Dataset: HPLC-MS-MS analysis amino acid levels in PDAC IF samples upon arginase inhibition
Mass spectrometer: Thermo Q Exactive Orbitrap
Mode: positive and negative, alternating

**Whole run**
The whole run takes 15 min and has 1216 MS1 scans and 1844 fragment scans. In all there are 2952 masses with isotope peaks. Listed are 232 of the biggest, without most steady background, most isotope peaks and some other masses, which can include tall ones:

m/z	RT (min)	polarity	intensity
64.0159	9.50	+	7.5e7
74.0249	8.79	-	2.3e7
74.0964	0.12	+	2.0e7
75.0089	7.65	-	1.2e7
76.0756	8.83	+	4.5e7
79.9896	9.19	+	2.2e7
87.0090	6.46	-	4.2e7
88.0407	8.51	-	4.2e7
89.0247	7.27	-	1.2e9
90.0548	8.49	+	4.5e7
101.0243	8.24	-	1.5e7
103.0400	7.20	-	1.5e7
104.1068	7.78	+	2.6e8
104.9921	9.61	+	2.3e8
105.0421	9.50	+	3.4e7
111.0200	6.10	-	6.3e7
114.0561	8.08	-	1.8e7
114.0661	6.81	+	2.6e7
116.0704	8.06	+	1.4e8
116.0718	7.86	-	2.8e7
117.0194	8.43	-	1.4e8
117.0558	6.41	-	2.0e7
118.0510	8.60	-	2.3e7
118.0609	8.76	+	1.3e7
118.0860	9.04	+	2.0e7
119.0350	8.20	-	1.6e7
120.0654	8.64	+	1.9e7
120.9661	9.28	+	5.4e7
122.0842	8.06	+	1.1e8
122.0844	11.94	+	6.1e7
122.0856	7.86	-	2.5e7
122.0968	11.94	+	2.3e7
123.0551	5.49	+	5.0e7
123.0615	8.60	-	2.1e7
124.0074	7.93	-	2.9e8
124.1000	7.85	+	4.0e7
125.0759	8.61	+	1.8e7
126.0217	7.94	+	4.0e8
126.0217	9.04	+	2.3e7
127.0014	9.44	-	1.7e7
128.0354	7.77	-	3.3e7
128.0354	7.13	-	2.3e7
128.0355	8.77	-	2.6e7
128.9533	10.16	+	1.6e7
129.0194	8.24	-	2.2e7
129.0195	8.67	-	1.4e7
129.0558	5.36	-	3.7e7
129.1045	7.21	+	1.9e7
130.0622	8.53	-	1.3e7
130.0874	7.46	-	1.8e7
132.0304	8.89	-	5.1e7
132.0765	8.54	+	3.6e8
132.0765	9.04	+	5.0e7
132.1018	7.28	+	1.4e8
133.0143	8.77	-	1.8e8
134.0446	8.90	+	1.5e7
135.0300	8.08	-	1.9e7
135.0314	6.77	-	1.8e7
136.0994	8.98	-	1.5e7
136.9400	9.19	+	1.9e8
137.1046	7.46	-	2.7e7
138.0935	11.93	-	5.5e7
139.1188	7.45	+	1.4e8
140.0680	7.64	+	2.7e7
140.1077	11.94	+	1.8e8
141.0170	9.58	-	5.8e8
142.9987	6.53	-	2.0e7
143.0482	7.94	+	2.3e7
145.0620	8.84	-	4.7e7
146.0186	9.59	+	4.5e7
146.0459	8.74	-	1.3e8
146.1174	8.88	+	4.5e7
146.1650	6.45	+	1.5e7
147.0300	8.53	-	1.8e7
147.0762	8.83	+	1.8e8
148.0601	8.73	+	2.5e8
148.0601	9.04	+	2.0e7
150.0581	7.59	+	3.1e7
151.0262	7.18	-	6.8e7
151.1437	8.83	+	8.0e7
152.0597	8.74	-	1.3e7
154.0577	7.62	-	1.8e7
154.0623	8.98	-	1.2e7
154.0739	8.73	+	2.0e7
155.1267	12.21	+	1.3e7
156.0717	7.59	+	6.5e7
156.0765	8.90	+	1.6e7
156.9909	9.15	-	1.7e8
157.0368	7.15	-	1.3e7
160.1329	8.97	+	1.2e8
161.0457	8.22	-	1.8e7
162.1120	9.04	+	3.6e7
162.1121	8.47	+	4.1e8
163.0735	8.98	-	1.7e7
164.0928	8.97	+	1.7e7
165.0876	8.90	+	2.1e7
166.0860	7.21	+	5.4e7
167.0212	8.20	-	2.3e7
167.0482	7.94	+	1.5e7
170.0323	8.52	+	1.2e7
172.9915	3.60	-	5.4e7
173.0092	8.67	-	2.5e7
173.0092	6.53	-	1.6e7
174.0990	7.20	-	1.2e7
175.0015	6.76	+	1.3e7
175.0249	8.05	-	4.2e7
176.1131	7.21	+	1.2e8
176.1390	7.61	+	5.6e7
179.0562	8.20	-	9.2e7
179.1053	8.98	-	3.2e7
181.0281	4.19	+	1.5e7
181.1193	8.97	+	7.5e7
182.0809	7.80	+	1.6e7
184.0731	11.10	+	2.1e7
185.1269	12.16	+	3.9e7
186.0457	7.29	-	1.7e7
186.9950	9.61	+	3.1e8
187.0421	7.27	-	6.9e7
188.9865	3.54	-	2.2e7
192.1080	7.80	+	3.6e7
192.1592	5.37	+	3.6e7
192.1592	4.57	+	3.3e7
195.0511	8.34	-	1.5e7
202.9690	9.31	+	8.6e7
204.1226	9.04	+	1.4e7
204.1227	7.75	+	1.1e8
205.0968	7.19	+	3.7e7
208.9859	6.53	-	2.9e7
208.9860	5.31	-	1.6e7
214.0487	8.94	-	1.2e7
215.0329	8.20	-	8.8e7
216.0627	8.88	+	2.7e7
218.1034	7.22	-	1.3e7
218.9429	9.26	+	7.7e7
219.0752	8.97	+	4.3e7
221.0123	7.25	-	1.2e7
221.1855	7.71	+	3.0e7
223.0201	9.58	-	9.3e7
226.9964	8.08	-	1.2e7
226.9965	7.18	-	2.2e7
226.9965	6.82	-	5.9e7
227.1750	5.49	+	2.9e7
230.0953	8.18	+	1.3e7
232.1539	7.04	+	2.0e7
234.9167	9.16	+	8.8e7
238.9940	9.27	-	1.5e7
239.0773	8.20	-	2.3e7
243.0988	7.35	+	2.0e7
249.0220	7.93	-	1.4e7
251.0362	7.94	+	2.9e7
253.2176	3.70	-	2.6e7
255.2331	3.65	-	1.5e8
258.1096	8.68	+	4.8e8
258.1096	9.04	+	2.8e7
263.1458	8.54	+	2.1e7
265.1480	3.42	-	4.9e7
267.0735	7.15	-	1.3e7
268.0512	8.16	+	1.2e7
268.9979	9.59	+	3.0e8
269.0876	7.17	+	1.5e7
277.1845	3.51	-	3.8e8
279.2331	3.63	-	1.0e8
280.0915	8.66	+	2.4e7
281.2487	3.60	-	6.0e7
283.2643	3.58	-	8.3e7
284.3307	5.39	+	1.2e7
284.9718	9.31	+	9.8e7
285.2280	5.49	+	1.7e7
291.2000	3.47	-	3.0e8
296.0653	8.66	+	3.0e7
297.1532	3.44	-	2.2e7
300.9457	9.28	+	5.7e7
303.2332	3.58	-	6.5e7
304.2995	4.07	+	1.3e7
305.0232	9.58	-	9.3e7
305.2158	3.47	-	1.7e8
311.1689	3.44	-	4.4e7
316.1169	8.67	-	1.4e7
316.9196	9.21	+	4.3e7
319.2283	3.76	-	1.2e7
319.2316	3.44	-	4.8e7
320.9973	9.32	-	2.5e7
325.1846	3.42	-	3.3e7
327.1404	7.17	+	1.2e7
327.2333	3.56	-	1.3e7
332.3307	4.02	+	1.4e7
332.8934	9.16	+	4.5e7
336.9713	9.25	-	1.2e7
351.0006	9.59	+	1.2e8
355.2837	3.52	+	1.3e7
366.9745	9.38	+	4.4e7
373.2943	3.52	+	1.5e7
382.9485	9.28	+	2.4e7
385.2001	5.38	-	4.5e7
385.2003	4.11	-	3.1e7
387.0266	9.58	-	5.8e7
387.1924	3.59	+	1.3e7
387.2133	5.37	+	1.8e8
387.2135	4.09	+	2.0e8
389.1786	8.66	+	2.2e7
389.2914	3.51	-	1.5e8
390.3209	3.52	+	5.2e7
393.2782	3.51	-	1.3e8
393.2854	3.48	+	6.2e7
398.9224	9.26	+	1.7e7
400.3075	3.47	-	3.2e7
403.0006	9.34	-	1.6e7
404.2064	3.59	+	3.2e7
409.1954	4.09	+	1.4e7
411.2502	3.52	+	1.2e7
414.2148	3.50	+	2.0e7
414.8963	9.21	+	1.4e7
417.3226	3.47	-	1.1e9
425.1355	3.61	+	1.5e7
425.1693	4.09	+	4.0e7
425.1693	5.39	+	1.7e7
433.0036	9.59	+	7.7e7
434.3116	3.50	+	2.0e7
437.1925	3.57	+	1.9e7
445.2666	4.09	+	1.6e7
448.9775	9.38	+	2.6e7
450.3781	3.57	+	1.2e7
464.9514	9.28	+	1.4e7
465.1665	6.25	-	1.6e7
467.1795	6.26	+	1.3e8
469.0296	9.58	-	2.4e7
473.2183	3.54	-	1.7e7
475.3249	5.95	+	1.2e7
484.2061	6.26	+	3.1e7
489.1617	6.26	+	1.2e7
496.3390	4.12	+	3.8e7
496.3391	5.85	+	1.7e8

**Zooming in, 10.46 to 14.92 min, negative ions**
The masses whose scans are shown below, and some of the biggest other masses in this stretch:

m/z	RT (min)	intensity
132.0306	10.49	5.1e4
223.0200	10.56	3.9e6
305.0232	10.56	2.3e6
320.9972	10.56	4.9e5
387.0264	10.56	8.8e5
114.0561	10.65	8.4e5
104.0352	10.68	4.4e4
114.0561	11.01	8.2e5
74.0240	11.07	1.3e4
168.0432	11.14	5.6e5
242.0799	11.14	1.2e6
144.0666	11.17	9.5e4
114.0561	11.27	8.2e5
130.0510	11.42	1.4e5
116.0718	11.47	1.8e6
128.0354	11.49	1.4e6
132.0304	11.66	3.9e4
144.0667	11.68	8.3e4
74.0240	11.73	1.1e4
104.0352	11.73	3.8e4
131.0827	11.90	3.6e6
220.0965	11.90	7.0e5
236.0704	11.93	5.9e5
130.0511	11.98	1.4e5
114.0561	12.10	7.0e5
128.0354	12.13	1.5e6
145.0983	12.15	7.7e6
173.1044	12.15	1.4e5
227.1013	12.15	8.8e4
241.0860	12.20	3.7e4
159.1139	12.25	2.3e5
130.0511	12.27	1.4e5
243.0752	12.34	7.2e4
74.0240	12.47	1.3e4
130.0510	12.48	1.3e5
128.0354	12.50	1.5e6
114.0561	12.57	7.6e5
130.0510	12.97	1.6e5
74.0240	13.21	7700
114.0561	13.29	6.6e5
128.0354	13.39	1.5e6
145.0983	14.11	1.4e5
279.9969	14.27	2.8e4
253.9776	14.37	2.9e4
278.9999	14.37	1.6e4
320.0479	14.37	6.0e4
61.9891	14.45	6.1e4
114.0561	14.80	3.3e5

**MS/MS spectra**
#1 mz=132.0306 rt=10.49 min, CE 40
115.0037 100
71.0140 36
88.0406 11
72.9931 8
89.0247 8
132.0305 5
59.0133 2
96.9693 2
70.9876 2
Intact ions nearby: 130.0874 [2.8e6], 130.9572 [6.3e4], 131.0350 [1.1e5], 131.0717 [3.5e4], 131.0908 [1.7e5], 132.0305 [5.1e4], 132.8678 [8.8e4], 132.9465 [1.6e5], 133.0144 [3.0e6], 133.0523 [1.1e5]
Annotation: Precursor loses NH3 to 115.0037, CO2 to 88.0406. Small ions: 115.0037 C4H3O4-, 89.0247 C3H5O3-, 88.0406 C3H6NO2-, 72.9931 C2HO3-, 71.0140 C3H3O2-. No formula scored well. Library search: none.

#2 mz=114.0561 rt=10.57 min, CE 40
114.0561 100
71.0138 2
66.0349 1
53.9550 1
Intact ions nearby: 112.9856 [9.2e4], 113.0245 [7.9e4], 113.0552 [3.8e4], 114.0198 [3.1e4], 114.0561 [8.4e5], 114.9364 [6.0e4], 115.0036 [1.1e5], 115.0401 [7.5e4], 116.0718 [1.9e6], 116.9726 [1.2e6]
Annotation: Tentative composition C5H8NO2-. (p = 0.83).
Peak formulas, by exact mass:
- m/z 66.0349 C4H4N- (CH4O2 lost)
- m/z 71.0138 C3H3O2- (C2H5N lost)
- m/z 114.0561 C5H8NO2- (precursor)

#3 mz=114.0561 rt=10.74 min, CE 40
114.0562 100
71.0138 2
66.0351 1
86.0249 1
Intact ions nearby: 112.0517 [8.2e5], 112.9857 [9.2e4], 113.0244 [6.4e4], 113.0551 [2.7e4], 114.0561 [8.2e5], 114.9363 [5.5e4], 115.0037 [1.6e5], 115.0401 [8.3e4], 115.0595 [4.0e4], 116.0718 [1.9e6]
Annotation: Likely Proline, O=C(O)C1CCCN1 (C5H9NO2, [M-H]-). (p = 0.75). Class: Carboxylic acids and derivatives.
Peak formulas, by exact mass:
- m/z 66.0351 C4H4N- (CH4O2 lost)
- m/z 71.0138 C3H3O2- (C2H5N lost)
- m/z 86.0249 C3H4NO2- (C2H4 lost)
- m/z 114.0562 C5H8NO2- (precursor)
Structure candidates for C5H9NO2 [M-H]-, most likely first:
- Proline, O=C(O)C1CCCN1 (0.75)
- 4-methylazetidine-2-carboxylic acid, CC1CC(C(=O)O)N1 (0.04)
- 1-methylazetidine-2-carboxylic acid, CN1CCC1C(=O)O (0.04)
- other (0.17)

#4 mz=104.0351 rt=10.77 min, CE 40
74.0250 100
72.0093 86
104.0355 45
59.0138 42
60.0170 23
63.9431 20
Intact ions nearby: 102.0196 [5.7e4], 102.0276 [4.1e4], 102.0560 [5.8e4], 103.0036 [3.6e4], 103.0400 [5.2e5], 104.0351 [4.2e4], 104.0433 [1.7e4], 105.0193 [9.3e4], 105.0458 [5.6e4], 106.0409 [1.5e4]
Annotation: Likely SERINE, NC(CO)C(=O)O (C3H7NO3, [M-H]-). (p = 0.88). Class: Carboxylic acids and derivatives.
Peak formulas, by exact mass:
- m/z 59.0138 C2H3O2- acetate or sugar cross-ring ion
- m/z 72.0093 C2H2NO2- (CH4O lost)
- m/z 74.0250 C2H4NO2- glycinate
- m/z 104.0355 C3H6NO3- (precursor)
Structure candidates for C3H7NO3 [M-H]-, most likely first:
- SERINE, NC(CO)C(=O)O (0.88)
- other (0.12)

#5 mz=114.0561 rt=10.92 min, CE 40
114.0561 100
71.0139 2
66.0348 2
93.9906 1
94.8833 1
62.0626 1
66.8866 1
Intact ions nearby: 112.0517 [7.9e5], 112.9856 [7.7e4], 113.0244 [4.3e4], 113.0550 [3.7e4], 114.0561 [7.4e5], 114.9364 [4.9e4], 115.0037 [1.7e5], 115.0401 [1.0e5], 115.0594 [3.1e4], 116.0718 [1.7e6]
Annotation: Tentative composition C5H8NO2-. (p = 0.51).
Peak formulas, by exact mass:
- m/z 66.0348 C4H4N- (CH4O2 lost)
- m/z 71.0139 C3H3O2- (C2H5N lost)
- m/z 114.0561 C5H8NO2- (precursor)

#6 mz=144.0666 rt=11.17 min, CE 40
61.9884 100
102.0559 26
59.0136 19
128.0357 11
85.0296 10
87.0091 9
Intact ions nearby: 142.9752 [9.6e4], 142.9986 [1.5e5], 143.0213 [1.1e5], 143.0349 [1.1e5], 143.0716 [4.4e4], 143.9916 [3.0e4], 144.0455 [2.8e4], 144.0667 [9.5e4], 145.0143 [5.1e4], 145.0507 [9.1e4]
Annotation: Tentative composition C6H10NO3-. (p = 0.82).
Peak formulas, by exact mass:
- m/z 59.0136 C2H3O2- (C4H7NO lost)
- m/z 85.0296 C4H5O2- (C2H5NO lost)
- m/z 87.0091 C3H3O3- (C3H7N lost)
- m/z 102.0559 C4H8NO2- (C2H2O lost)
- m/z 128.0357 C5H6NO3- (CH4 lost)

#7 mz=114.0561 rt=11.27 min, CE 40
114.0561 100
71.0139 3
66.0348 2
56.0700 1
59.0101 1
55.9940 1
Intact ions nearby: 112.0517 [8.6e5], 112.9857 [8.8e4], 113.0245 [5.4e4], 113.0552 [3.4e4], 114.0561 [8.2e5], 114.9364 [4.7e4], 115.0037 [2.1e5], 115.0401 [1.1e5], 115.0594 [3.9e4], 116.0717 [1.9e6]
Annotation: Likely formula C5H9NO2 ([M-H]-, ion C5H8NO2-). (p = 0.71).
Peak formulas, by exact mass:
- m/z 66.0348 C4H4N- (CH4O2 lost)
- m/z 71.0139 C3H3O2- (C2H5N lost)
- m/z 114.0561 C5H8NO2- (precursor)

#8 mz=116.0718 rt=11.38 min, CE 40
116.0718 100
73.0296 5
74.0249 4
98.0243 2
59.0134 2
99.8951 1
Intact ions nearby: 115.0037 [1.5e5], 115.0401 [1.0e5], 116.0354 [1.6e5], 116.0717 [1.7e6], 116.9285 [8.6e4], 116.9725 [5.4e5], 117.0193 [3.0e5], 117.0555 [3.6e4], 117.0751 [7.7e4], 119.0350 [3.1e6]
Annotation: Ion formula C5H10NO2-; adduct and structure open. (p = 1.00). Class: Carboxylic acids and derivatives.
Peak formulas, by exact mass:
- m/z 59.0134 C2H3O2- (C3H7N lost)
- m/z 73.0296 C3H5O2- (C2H5N lost)
- m/z 74.0249 C2H4NO2- (C3H6 lost)
- m/z 116.0718 C5H10NO2- (precursor)

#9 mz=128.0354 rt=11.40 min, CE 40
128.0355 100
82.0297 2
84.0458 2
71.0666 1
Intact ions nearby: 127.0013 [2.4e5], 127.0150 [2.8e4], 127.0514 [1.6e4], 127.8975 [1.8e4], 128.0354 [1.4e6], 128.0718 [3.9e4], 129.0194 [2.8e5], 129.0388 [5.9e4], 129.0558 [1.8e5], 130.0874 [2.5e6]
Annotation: Ion formula C5H6NO3-; adduct and structure open. (p = 1.00).
Peak formulas, by exact mass:
- m/z 82.0297 C4H4NO- (CH2O2 lost)
- m/z 84.0458 C4H6NO- (CO2 lost)
- m/z 128.0355 C5H6NO3- (precursor)

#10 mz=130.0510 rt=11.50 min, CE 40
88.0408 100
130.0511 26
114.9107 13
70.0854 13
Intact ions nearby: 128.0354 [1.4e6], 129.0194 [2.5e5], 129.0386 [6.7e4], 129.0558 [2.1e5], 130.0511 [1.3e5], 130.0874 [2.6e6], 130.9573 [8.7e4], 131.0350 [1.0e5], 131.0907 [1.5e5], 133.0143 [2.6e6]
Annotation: Ion formula C5H8NO3-; adduct and structure open. (p = 0.95).
Peak formulas, by exact mass:
- m/z 88.0408 C3H6NO2- (C2H2O lost)
- m/z 130.0511 C5H8NO3- (precursor)

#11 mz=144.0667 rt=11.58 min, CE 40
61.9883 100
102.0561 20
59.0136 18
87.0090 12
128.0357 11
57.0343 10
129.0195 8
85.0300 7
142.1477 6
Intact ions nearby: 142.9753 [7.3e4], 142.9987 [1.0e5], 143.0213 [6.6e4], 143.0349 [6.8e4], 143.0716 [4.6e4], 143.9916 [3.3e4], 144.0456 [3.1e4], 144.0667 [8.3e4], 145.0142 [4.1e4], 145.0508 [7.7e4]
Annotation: Tentative composition C6H10NO3-. (p = 0.82).
Peak formulas, by exact mass:
- m/z 57.0343 C3H5O- (C3H5NO2 lost)
- m/z 59.0136 C2H3O2- (C4H7NO lost)
- m/z 85.0300 C4H5O2- (C2H5NO lost)
- m/z 87.0090 C3H3O3- (C3H7N lost)
- m/z 102.0561 C4H8NO2- (C2H2O lost)
- m/z 128.0357 C5H6NO3- (CH4 lost)

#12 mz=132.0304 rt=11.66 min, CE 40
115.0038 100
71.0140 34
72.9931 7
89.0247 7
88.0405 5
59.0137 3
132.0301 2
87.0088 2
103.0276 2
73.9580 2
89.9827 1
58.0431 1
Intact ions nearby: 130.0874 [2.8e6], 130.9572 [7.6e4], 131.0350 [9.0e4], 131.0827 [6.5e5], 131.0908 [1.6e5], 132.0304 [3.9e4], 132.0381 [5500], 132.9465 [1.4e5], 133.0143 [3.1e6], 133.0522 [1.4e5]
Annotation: Precursor loses NH3 to 115.0038. Small ions: 115.0038 C4H3O4-, 89.0247 C3H5O3-, 88.0405 C3H6NO2-, 72.9931 C2HO3-, 71.0140 C3H3O2-. No formula scored well. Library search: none. The spectrum may be mixed.

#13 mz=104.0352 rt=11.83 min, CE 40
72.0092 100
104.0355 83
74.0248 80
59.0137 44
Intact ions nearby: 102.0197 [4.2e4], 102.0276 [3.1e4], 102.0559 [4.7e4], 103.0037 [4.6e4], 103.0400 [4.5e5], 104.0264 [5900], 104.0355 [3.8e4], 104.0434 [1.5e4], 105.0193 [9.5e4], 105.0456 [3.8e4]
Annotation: Likely SERINE, NC(CO)C(=O)O (C3H7NO3, [M-H]-). (p = 0.88). Class: Carboxylic acids and derivatives.
Peak formulas, by exact mass:
- m/z 59.0137 C2H3O2- acetate or sugar cross-ring ion
- m/z 72.0092 C2H2NO2- (CH4O lost)
- m/z 74.0248 C2H4NO2- glycinate
- m/z 104.0355 C3H6NO3- (precursor)
Structure candidates for C3H7NO3 [M-H]-, most likely first:
- SERINE, NC(CO)C(=O)O (0.88)
- other (0.12)

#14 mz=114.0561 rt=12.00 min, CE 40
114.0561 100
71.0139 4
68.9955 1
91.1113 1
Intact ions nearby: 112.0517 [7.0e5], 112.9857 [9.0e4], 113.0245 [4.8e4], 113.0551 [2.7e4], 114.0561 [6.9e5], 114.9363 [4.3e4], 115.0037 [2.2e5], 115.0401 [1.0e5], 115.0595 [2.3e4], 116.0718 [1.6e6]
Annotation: Likely formula C5H9NO2 ([M-H]-, ion C5H8NO2-). (p = 0.81).
Peak formulas, by exact mass:
- m/z 71.0139 C3H3O2- (C2H5N lost)
- m/z 114.0561 C5H8NO2- (precursor)

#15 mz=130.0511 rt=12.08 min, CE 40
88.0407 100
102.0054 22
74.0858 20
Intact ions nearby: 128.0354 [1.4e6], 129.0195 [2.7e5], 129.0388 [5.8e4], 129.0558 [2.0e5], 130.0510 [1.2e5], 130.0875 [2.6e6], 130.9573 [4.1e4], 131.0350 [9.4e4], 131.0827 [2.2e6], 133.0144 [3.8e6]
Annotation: Tentative composition C5H8NO3-. (p = 0.80) The spectrum may be mixed.
Peak formulas, by exact mass:
- m/z 88.0407 C3H6NO2- (C2H2O lost)

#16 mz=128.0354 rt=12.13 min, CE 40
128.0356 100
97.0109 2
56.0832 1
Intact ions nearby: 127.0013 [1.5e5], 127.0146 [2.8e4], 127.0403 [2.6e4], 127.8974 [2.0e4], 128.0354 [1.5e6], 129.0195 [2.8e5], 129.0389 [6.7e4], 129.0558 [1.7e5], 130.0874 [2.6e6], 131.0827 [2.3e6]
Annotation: Ion formula C5H6NO3-; adduct and structure open. A better scan would help confirm this.

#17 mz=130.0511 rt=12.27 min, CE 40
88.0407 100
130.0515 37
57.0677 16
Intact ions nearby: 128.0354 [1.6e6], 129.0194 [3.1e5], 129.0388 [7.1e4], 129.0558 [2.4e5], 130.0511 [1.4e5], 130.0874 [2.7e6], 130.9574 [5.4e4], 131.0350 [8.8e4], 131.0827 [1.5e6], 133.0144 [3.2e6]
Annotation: Ion formula C5H8NO3-; adduct and structure open. (p = 0.97) Class: Carboxylic acids and derivatives. A better scan would help confirm this. The spectrum may be mixed.
Peak formulas, by exact mass:
- m/z 88.0407 C3H6NO2- (C2H2O lost)
- m/z 130.0515 C5H8NO3- (precursor)

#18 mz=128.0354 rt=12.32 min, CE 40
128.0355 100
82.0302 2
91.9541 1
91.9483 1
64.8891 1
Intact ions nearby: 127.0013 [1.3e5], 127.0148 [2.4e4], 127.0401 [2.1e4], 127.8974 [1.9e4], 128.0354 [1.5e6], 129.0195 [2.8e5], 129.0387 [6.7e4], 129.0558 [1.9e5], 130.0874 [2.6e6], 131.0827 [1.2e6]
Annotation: Ion formula C5H6NO3-; adduct and structure open.

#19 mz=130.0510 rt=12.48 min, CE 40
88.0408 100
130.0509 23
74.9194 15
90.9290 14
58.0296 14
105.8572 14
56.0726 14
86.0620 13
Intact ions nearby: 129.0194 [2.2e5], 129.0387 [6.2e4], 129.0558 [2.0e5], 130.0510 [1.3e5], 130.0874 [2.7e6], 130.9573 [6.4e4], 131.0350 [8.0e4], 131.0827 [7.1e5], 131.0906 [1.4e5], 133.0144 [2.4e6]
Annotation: Ion formula C5H8NO3-; adduct and structure open. A better scan would help confirm this. (p = 0.98) The spectrum may be mixed.
Peak formulas, by exact mass:
- m/z 58.0296 C2H4NO- (C3H4O2 lost)
- m/z 86.0620 C4H8NO- (CO2 lost)
- m/z 88.0408 C3H6NO2- (C2H2O lost)
- m/z 130.0509 C5H8NO3- (precursor)

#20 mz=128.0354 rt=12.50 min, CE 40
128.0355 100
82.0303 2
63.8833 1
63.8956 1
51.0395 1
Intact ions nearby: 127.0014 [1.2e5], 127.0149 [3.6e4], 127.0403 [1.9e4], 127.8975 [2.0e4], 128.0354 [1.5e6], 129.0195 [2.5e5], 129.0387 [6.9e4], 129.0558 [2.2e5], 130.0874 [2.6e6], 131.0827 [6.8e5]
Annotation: Tentative composition C5H6NO3-.

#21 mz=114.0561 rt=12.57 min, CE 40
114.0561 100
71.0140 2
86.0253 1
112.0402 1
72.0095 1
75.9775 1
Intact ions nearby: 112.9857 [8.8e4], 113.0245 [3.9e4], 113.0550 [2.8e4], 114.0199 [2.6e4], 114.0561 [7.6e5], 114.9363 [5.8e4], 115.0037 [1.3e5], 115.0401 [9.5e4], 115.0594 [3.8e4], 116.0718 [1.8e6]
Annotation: Likely formula C5H9NO2 ([M-H]-, ion C5H8NO2-). (p = 0.89).
Peak formulas, by exact mass:
- m/z 71.0140 C3H3O2- (C2H5N lost)
- m/z 72.0095 C2H2NO2- (C3H6 lost)
- m/z 86.0253 C3H4NO2- (C2H4 lost)
- m/z 114.0561 C5H8NO2- (precursor)

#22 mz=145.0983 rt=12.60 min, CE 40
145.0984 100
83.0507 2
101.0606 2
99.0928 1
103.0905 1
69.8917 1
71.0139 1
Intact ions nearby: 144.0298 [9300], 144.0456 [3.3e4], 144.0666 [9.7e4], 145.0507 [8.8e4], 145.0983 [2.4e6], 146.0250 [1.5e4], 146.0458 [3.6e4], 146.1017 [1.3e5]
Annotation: Ion formula C6H13N2O2-; adduct and structure open. (p = 1.00).
Peak formulas, by exact mass:
- m/z 71.0139 C3H3O2- (C3H10N2 lost)
- m/z 83.0507 C5H7O- (CH6N2O lost)
- m/z 99.0928 C5H11N2- (CH2O2 lost)
- m/z 101.0606 C5H9O2- (CH4N2 lost)
- m/z 145.0984 C6H13N2O2- (precursor)

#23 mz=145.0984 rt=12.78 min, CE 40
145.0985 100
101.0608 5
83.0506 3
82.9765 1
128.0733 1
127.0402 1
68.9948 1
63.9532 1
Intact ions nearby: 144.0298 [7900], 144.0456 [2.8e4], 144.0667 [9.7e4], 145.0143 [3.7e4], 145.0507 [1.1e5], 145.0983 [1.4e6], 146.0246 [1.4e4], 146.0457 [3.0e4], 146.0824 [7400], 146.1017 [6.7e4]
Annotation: Ion formula C6H13N2O2-; adduct and structure open. A better scan would help confirm this. (p = 0.98).
Peak formulas, by exact mass:
- m/z 83.0506 C5H7O- (CH6N2O lost)
- m/z 101.0608 C5H9O2- (CH4N2 lost)
- m/z 145.0985 C6H13N2O2- (precursor)

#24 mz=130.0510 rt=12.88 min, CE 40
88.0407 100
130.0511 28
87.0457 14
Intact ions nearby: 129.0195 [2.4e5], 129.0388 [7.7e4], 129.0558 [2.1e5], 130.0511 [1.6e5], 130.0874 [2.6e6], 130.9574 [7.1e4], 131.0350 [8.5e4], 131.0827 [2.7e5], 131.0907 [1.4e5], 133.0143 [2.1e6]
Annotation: Ion formula C5H8NO3-; adduct and structure open. (p = 0.98) Class: Carboxylic acids and derivatives. A better scan would help confirm this. The spectrum may be mixed.
Peak formulas, by exact mass:
- m/z 87.0457 C4H7O2- (HNCO lost)
- m/z 88.0407 C3H6NO2- (C2H2O lost)
- m/z 130.0511 C5H8NO3- (precursor)

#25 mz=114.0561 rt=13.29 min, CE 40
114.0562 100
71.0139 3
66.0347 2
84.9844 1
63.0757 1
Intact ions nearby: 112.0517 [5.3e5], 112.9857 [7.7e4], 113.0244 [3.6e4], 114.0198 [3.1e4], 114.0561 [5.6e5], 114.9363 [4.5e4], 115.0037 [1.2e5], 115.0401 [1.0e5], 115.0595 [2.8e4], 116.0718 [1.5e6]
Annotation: Ion formula C5H8NO2-; adduct and structure open. (p = 0.92).
Peak formulas, by exact mass:
- m/z 66.0347 C4H4N- (CH4O2 lost)
- m/z 71.0139 C3H3O2- (C2H5N lost)
- m/z 114.0562 C5H8NO2- (precursor)

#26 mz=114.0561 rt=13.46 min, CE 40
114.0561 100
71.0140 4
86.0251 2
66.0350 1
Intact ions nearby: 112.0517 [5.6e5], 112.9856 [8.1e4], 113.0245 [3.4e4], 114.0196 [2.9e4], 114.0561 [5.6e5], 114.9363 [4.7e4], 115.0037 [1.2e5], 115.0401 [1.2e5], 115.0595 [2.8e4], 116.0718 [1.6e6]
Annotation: Likely Proline, O=C(O)C1CCCN1 (C5H9NO2, [M-H]-). (p = 0.75). Class: Carboxylic acids and derivatives.
Peak formulas, by exact mass:
- m/z 66.0350 C4H4N- (CH4O2 lost)
- m/z 71.0140 C3H3O2- (C2H5N lost)
- m/z 86.0251 C3H4NO2- (C2H4 lost)
- m/z 114.0561 C5H8NO2- (precursor)
Structure candidates for C5H9NO2 [M-H]-, most likely first:
- Proline, O=C(O)C1CCCN1 (0.75)
- 4-methylazetidine-2-carboxylic acid, CC1CC(C(=O)O)N1 (0.04)
- 1-methylazetidine-2-carboxylic acid, CN1CCC1C(=O)O (0.04)
- other (0.17)

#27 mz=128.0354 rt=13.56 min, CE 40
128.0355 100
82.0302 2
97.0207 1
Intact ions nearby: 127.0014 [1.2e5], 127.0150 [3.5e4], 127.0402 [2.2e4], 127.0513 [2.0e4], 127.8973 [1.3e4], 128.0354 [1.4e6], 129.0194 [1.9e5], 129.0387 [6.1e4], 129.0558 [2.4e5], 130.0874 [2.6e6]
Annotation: Ion formula C5H6NO3-; adduct and structure open. (p = 0.98). Class: Carboxylic acids and derivatives. A better scan would help confirm this.
Peak formulas, by exact mass:
- m/z 82.0302 C4H4NO- (CH2O2 lost)
- m/z 128.0355 C5H6NO3- (precursor)

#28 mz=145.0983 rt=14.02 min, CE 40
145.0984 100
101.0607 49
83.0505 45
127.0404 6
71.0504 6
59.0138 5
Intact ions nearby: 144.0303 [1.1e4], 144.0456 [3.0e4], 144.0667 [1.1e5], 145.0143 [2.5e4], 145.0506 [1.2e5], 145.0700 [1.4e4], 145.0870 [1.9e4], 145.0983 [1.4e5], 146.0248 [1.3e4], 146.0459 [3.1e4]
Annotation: Ion formula C6H13N2O2-; adduct and structure open. A better scan would help confirm this. (p = 0.98) The spectrum may be mixed.
Peak formulas, by exact mass:
- m/z 59.0138 C2H3O2- (C4H10N2 lost)
- m/z 71.0504 C4H7O- (C2H6N2O lost)
- m/z 83.0505 C5H7O- (CH6N2O lost)
- m/z 101.0607 C5H9O2- (CH4N2 lost)
- m/z 145.0984 C6H13N2O2- (precursor)

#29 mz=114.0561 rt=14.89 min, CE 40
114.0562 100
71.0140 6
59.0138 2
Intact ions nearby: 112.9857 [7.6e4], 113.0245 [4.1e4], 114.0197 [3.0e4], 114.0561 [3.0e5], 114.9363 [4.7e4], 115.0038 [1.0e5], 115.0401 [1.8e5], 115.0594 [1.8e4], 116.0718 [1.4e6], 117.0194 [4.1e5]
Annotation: Likely formula C5H9NO2 ([M-H]-, ion C5H8NO2-). A better scan would help confirm this. (p = 0.82).
Peak formulas, by exact mass:
- m/z 59.0138 C2H3O2- (C3H5N lost)
- m/z 71.0140 C3H3O2- (C2H5N lost)
- m/z 114.0562 C5H8NO2- (precursor)
Structure candidates for C5H9NO2 [M-H]-, most likely first:
- 2-aminocyclobutane-1-carboxylic acid, NC1CCC1C(=O)O (0.10)
- other (0.90)

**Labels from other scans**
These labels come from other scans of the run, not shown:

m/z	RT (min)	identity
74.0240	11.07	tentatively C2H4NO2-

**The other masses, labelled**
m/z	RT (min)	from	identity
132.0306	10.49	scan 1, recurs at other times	unassigned (perhaps background, or a peak's tail)
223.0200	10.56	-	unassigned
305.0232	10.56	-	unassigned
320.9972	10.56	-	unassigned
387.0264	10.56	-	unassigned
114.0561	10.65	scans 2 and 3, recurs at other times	likely Proline, C5H9NO2 [M-H]- (perhaps background, or a peak's tail)
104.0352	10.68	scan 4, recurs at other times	likely SERINE, C3H7NO3 [M-H]- (perhaps background, or a peak's tail)
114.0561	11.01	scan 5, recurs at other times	tentatively C5H8NO2- (perhaps background, or a peak's tail)
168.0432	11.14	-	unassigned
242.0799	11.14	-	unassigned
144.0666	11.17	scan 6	tentatively C6H10NO3-
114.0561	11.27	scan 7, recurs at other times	probably C5H9NO2 [M-H]- (perhaps background, or a peak's tail)
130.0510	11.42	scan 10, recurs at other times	C5H8NO3- (perhaps background, or a peak's tail)
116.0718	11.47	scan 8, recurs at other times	C5H10NO2- (perhaps background, or a peak's tail)
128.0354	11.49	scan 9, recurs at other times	C5H6NO3- (perhaps background, or a peak's tail)
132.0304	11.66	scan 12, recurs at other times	unassigned (perhaps background, or a peak's tail)
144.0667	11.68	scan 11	tentatively C6H10NO3-
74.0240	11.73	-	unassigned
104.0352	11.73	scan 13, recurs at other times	likely SERINE, C3H7NO3 [M-H]- (perhaps background, or a peak's tail)
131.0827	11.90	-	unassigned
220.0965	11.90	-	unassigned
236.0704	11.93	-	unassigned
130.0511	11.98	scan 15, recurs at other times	tentatively C5H8NO3- (the spectrum may be mixed) (perhaps background, or a peak's tail)
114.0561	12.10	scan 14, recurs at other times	probably C5H9NO2 [M-H]- (perhaps background, or a peak's tail)
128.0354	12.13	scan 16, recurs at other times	probably C5H6NO3- (perhaps background, or a peak's tail)
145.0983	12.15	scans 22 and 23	C6H13N2O2-
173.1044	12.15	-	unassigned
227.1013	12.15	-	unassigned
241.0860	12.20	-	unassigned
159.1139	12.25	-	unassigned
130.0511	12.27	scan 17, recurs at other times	probably C5H8NO3- (the spectrum may be mixed) (perhaps background, or a peak's tail)
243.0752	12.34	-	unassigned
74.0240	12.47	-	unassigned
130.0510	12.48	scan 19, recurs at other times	probably C5H8NO3- (the spectrum may be mixed) (perhaps background, or a peak's tail)
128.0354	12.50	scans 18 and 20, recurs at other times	probably C5H6NO3- (perhaps background, or a peak's tail)
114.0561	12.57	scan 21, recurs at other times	probably C5H9NO2 [M-H]- (perhaps background, or a peak's tail)
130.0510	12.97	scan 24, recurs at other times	probably C5H8NO3- (the spectrum may be mixed) (perhaps background, or a peak's tail)
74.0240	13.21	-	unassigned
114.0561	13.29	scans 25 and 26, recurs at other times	likely Proline, C5H9NO2 [M-H]- (perhaps background, or a peak's tail)
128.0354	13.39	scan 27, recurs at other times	probably C5H6NO3- (perhaps background, or a peak's tail)
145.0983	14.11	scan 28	probably C6H13N2O2- (the spectrum may be mixed)
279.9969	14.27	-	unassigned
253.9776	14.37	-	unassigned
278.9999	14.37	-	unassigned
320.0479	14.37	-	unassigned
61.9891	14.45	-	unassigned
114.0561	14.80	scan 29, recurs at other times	probably C5H9NO2 [M-H]- (perhaps background, or a peak's tail)